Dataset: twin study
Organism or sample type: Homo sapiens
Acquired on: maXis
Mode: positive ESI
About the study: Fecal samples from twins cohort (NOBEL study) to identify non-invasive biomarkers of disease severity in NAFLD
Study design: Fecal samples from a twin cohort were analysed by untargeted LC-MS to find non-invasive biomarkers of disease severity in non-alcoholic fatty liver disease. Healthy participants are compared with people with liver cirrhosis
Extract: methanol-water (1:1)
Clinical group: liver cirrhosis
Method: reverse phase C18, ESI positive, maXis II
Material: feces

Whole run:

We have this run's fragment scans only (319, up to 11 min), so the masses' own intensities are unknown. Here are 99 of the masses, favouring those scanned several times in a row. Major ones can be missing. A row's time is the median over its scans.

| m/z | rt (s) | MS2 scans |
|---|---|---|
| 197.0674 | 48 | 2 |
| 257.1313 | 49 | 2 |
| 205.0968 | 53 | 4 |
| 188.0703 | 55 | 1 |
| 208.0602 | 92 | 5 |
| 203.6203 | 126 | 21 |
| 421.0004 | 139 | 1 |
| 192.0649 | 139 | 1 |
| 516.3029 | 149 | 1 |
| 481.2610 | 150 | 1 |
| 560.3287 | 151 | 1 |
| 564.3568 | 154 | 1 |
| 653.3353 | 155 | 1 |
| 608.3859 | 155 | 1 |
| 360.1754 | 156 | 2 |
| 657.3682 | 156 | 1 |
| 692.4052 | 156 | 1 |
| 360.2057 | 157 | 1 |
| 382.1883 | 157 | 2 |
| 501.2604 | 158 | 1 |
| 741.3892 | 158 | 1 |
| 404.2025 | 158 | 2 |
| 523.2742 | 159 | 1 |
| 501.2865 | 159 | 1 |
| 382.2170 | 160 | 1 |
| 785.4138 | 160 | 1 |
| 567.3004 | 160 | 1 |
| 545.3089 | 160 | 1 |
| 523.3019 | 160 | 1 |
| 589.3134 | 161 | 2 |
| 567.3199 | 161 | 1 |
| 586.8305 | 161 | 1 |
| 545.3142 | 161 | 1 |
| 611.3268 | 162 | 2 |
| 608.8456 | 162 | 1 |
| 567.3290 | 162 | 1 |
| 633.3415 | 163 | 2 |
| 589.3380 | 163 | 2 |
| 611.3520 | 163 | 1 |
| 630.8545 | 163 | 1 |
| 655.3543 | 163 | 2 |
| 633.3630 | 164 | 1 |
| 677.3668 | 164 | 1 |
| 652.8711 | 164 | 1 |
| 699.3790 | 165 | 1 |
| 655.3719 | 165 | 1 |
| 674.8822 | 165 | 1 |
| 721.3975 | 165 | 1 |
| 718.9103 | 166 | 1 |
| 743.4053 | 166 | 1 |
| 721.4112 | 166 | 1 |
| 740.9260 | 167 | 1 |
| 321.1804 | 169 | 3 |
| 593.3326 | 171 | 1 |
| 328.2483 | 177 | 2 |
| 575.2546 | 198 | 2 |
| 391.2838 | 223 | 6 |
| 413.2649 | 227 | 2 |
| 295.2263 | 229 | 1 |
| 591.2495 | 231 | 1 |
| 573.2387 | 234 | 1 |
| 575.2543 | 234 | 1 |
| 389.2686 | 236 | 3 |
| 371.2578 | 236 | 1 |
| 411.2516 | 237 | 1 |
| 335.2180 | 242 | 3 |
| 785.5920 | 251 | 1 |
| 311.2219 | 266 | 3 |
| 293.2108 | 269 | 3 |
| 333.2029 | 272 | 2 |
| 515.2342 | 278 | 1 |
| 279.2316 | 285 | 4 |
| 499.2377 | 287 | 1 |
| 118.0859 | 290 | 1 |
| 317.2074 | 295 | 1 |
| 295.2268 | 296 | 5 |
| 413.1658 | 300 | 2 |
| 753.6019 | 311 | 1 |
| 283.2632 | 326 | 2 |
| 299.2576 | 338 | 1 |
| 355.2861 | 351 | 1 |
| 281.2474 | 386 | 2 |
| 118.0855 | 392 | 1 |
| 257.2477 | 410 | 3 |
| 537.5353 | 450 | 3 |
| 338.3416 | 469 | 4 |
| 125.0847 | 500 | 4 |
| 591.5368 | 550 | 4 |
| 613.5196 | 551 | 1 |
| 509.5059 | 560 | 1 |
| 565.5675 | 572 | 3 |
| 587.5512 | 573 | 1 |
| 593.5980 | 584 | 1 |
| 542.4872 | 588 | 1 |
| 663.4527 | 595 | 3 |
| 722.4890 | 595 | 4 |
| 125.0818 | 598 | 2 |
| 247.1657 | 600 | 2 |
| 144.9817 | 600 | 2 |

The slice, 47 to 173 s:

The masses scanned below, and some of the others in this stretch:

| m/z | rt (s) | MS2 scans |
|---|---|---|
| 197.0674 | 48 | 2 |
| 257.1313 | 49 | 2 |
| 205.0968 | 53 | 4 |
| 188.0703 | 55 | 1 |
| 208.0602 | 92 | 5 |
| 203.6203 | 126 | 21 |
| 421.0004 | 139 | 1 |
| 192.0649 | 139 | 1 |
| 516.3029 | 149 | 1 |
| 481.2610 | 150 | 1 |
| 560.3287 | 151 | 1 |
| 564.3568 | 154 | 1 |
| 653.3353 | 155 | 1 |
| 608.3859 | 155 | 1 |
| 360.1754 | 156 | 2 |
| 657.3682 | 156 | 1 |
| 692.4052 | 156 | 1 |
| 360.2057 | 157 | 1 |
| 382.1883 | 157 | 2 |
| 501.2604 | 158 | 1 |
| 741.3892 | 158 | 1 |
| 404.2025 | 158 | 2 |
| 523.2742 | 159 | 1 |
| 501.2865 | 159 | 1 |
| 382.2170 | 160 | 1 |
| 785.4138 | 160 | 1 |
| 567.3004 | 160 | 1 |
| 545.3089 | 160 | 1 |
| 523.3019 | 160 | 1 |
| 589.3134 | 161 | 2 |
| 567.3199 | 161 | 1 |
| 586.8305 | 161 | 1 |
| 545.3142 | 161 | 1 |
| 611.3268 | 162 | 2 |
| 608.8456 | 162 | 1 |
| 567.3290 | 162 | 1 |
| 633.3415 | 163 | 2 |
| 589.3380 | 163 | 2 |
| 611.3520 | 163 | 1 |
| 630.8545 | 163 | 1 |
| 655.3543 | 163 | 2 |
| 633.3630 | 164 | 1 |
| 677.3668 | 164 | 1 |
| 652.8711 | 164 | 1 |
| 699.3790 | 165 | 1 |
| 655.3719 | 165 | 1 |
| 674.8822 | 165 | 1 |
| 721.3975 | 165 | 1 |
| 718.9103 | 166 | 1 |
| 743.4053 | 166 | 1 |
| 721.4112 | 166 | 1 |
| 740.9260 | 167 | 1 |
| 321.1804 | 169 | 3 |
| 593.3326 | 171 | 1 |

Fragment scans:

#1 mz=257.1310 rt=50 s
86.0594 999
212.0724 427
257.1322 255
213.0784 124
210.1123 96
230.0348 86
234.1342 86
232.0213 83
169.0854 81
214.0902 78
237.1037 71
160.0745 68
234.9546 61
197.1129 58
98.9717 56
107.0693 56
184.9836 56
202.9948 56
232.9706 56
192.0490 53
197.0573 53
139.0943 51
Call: Mass differences fit C2H7N to 212.0724. Low-mass fragments fit 86.0594 C4H8NO+. Tentative formulas, best first: C12H21N2O2S+, score 0.09.

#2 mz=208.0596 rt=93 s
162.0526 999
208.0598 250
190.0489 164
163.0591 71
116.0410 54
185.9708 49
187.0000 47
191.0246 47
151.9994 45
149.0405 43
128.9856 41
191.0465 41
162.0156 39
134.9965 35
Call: The ion is C10H10NO4+. This scan alone may not settle the call.

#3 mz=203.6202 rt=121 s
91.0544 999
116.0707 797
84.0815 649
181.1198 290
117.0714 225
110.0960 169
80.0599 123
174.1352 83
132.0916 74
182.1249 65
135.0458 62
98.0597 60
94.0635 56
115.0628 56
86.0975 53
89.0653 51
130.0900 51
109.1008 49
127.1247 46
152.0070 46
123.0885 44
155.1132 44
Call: Unknown.

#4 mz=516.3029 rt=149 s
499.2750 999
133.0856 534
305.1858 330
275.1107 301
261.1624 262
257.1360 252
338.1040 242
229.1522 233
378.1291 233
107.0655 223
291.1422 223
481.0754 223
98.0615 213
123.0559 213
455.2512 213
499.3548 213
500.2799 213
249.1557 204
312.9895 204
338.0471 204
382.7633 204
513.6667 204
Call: Tentative composition C22H46NO12+. This scan alone may not settle the call.

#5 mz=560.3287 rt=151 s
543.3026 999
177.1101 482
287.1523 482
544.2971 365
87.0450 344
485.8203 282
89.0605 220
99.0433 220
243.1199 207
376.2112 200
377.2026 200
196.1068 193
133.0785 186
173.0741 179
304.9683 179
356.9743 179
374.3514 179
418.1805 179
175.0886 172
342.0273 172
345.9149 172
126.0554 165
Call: The ion is C24H50NO13+. This scan alone may not settle the call.

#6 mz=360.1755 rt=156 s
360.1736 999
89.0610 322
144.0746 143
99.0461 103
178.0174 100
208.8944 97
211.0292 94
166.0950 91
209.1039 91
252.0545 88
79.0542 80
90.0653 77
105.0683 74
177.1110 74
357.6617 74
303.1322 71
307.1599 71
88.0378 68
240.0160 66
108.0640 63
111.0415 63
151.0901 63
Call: Low-mass fragments fit 79.0542 C6H7+.

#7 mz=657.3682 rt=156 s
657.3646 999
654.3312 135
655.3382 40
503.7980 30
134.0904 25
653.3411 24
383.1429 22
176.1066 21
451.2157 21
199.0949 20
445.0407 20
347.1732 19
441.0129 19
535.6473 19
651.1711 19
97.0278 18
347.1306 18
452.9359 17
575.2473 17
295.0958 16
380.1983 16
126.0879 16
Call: Tentative composition C28H58NaO15+. Another ion of the same compound would help confirm this.

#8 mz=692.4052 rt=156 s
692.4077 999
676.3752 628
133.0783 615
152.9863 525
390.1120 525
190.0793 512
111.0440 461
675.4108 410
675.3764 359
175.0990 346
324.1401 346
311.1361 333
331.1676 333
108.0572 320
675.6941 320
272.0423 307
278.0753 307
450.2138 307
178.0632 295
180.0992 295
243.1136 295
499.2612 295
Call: The ion is C30H62NO16+. This scan alone may not settle the call.

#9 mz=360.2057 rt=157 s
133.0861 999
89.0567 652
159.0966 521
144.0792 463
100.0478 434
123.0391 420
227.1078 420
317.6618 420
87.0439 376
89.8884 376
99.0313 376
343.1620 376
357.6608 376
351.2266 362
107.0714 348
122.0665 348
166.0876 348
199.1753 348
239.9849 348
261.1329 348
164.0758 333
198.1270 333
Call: Low-mass fragments fit 133.0861 C6H13O3+, 87.0439 C4H7O2+.

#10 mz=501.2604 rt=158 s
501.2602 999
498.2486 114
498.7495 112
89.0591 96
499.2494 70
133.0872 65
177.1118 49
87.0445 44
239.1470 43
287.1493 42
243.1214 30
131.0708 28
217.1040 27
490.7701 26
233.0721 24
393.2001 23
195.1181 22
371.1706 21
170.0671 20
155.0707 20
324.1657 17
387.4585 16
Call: Low-mass fragments fit 155.0707 C8H11O3+, 131.0708 C6H11O3+, 89.0591 C4H9O2+, 87.0445 C4H7O2+.

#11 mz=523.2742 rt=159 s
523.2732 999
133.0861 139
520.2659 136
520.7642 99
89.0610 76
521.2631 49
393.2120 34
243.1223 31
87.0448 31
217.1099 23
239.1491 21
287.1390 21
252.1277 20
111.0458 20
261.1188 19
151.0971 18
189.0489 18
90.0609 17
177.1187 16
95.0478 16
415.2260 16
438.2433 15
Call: Low-mass fragments fit 133.0861 C6H13O3+, 87.0448 C4H7O2+.

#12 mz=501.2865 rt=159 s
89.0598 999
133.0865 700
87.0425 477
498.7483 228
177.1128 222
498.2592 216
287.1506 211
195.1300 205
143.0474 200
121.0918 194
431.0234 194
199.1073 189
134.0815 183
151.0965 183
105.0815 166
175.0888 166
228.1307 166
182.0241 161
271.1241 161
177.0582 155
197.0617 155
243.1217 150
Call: Tentative composition C22H45O12+. This scan alone may not settle the call.

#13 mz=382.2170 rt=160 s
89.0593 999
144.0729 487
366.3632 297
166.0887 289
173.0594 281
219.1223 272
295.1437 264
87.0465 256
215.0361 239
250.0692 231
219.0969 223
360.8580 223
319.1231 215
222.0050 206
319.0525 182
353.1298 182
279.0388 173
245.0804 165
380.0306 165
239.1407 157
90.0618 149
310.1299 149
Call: Low-mass fragments fit 89.0593 C4H9O2+.

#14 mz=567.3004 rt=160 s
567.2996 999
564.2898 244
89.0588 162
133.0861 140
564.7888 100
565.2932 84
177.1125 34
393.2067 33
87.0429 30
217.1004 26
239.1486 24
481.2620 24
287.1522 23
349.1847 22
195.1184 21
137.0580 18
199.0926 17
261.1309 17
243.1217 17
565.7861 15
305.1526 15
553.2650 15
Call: Tentative composition C24H48NaO13+. Another ion of the same compound would help confirm this.

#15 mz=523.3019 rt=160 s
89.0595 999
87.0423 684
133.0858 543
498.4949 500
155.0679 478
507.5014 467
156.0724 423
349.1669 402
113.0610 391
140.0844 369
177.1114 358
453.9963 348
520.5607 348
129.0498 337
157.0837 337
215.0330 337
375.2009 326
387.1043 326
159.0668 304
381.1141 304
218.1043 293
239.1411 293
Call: Tentative composition C30H44NaO6+.

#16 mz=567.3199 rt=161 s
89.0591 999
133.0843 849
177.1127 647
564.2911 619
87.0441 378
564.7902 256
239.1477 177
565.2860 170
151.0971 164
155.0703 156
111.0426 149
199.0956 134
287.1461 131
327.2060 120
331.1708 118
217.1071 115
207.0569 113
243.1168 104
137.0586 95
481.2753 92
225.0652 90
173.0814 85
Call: Low-mass fragments fit 155.0703 C8H11O3+, 89.0591 C4H9O2+, 87.0441 C4H7O2+.

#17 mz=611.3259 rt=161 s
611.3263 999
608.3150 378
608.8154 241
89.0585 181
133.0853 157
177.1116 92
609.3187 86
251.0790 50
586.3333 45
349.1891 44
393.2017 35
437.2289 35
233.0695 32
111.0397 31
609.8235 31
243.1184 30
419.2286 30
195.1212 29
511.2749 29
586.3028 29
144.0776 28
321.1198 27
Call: Low-mass fragments fit 89.0585 C4H9O2+.

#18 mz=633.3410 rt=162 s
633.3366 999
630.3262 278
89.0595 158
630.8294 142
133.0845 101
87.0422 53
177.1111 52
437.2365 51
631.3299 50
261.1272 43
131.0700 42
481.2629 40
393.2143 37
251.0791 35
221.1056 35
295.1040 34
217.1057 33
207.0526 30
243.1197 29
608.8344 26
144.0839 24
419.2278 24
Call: Low-mass fragments fit 131.0700 C6H11O3+, 89.0595 C4H9O2+.

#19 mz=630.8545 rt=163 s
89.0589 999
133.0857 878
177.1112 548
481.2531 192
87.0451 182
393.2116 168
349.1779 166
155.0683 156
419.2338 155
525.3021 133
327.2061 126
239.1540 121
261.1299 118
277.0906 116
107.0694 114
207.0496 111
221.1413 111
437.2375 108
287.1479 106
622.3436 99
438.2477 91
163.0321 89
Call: Low-mass fragments fit 133.0857 C6H13O3+, 107.0694 C4H11O3+, 89.0589 C4H9O2+.

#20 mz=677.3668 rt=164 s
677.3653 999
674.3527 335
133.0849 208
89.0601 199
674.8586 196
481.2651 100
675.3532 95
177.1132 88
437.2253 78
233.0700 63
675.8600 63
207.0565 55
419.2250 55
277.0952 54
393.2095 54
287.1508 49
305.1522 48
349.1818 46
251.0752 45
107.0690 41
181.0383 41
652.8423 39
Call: Low-mass fragments fit 107.0690 C4H11O3+, 89.0601 C4H9O2+.

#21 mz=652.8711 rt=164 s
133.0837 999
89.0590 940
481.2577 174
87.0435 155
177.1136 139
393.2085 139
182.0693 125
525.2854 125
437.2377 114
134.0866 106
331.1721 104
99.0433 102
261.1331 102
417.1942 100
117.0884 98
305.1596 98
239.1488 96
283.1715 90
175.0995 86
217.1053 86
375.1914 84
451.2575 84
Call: Low-mass fragments fit 89.0590 C4H9O2+, 87.0435 C4H7O2+.

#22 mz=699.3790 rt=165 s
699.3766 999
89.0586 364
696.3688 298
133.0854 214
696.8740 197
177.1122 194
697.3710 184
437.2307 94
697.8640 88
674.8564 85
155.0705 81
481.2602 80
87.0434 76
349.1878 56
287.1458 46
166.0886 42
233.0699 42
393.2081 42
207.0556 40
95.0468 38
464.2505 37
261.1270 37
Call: Low-mass fragments fit 155.0705 C8H11O3+, 89.0586 C4H9O2+, 87.0434 C4H7O2+.

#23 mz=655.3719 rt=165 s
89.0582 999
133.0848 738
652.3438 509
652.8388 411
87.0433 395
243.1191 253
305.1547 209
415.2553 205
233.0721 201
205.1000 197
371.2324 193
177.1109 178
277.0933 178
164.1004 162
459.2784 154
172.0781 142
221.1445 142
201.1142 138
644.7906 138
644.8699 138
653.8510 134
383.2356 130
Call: Low-mass fragments fit 87.0433 C4H7O2+.

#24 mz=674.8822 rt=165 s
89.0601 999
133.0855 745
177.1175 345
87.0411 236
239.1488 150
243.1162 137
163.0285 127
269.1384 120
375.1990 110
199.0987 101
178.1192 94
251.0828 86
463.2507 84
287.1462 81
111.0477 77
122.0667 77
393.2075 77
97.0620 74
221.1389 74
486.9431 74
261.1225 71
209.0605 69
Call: Low-mass fragments fit 89.0601 C4H9O2+.

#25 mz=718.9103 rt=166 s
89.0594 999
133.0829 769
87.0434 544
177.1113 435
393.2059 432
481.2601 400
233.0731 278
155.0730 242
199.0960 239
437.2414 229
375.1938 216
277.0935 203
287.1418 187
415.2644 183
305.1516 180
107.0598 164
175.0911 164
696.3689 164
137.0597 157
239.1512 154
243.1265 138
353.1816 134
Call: Low-mass fragments fit 107.0598 C6H7N2+, 89.0594 C4H9O2+, 87.0434 C4H7O2+.

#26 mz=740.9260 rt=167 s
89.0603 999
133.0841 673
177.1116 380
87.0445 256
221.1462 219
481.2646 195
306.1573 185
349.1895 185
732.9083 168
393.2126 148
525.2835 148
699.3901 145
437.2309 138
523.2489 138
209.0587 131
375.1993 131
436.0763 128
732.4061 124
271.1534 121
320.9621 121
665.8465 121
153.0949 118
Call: Low-mass fragments fit 89.0603 C4H9O2+, 87.0445 C4H7O2+.

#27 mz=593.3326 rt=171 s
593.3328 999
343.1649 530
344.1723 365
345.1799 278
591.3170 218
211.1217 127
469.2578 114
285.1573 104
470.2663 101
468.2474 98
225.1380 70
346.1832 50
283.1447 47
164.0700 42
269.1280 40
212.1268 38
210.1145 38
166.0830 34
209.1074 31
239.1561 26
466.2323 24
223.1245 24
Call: Likely formula C33H44N4O6 ([M+H]+, ion C33H45N4O6+). Class: Tetrapyrroles and derivatives.
Chance of each structure for C33H44N4O6 [M+H]+:
- CCC1=C(C)C(=O)NC1CC1=NC(=Cc2[nH]c(CC3NC(=O)C(CC)C3C)c(C)c2CCC(=O)O)C(CCC(=O)O)=C1C (in silico): 0.12
- CCC=C(C)C(Cc1[nH]c(C=C2N=C(CC3NC(=O)C(C)=C3CC)C(C)=C2CCC(=O)O)c(CCC(=O)O)c1C)NC=O: 0.04
- something else: 0.84
Peak formulas, by exact mass:
- 593.3328 = C33H45N4O6+ (precursor)
- 469.2578 = C28H37O6+
- 468.2474 = C26H34N3O5+
- 466.2323 = C26H32N3O5+
- 345.1799 = C19H25N2O4+
- 343.1649 = C19H23N2O4+
- 285.1573 = C17H21N2O2+
- 283.1447 = C17H19N2O2+
- 269.1280 = C16H17N2O2+
- 225.1380 = C15H17N2+
- 211.1217 = C14H15N2+
- 209.1074 = C14H13N2+
- 164.0700 = C9H10NO2+

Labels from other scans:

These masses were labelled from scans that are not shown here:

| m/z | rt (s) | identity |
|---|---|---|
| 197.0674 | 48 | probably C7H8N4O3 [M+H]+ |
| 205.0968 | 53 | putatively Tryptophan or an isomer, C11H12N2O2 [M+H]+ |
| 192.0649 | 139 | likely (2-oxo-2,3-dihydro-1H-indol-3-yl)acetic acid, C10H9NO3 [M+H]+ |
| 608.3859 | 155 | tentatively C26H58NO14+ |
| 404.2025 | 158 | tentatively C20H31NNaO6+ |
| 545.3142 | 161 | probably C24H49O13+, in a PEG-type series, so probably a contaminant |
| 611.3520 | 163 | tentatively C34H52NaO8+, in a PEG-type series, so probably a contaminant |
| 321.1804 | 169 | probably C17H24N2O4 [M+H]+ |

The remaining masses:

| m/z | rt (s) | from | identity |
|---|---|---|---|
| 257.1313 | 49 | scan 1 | unknown |
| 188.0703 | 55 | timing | probably [M+H-NH3]+ of the molecule that gives 205.0968 (putatively Tryptophan or an isomer) |
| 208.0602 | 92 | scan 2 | probably C10H10NO4+ |
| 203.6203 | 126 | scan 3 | unknown |
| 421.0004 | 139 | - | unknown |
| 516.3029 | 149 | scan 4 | tentatively C22H46NO12+ |
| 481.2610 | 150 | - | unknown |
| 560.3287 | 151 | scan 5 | probably C24H50NO13+ |
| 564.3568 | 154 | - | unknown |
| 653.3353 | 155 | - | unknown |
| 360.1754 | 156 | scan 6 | unknown |
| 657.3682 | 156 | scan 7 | tentatively C28H58NaO15+ |
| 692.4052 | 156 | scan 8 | probably C30H62NO16+ |
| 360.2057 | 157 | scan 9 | unknown |
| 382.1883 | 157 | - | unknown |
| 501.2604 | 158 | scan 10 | unknown |
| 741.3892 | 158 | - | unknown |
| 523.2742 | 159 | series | probably an ethoxylated polymer, in a series 44.026 Da apart in neutral mass |
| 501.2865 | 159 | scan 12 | tentatively C22H45O12+, in a PEG-type series, so probably a contaminant |
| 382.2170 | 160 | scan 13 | unknown |
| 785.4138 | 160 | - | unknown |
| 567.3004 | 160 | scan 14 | tentatively C24H48NaO13+, in a PEG-type series, so probably a contaminant |
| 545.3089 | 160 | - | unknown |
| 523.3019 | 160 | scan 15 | tentatively C30H44NaO6+, in a PEG-type series, so probably a contaminant |
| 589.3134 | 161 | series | probably an ethoxylated polymer, in a series 44.026 Da apart in neutral mass |
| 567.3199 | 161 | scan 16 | unknown |
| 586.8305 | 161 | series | probably an ethoxylated polymer, in a series 44.026 Da apart in neutral mass |
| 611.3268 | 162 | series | probably an ethoxylated polymer, in a series 44.026 Da apart in neutral mass |
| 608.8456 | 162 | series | probably an ethoxylated polymer, in a series 44.026 Da apart in neutral mass |
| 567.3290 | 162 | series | probably an ethoxylated polymer, in a series 44.026 Da apart in neutral mass |
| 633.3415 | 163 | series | probably an ethoxylated polymer, in a series 44.026 Da apart in neutral mass |
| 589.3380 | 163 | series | probably an ethoxylated polymer, in a series 44.026 Da apart in neutral mass |
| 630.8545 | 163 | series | probably an ethoxylated polymer, in a series 44.026 Da apart in neutral mass |
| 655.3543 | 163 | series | probably an ethoxylated polymer, in a series 44.026 Da apart in neutral mass |
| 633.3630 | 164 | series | probably an ethoxylated polymer, in a series 44.026 Da apart in neutral mass |
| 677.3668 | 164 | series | probably an ethoxylated polymer, in a series 44.026 Da apart in neutral mass |
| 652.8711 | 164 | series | probably an ethoxylated polymer, in a series 44.026 Da apart in neutral mass |
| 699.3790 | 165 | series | probably an ethoxylated polymer, in a series 44.026 Da apart in neutral mass |
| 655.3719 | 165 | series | probably an ethoxylated polymer, in a series 44.026 Da apart in neutral mass |
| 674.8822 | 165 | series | probably an ethoxylated polymer, in a series 44.026 Da apart in neutral mass |
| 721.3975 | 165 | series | probably an ethoxylated polymer, in a series 44.026 Da apart in neutral mass |
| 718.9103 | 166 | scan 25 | unknown |
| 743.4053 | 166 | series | probably an ethoxylated polymer, in a series 44.026 Da apart in neutral mass |
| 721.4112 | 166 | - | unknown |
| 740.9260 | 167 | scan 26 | unknown |
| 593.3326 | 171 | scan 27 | probably C33H44N4O6 [M+H]+ |

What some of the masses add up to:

- At 53 s, 2 masses probably come from one molecule, putatively Tryptophan or an isomer (C11H12N2O2): 205.0968 [M+H]+ and 188.0703 [M+H-NH3]+.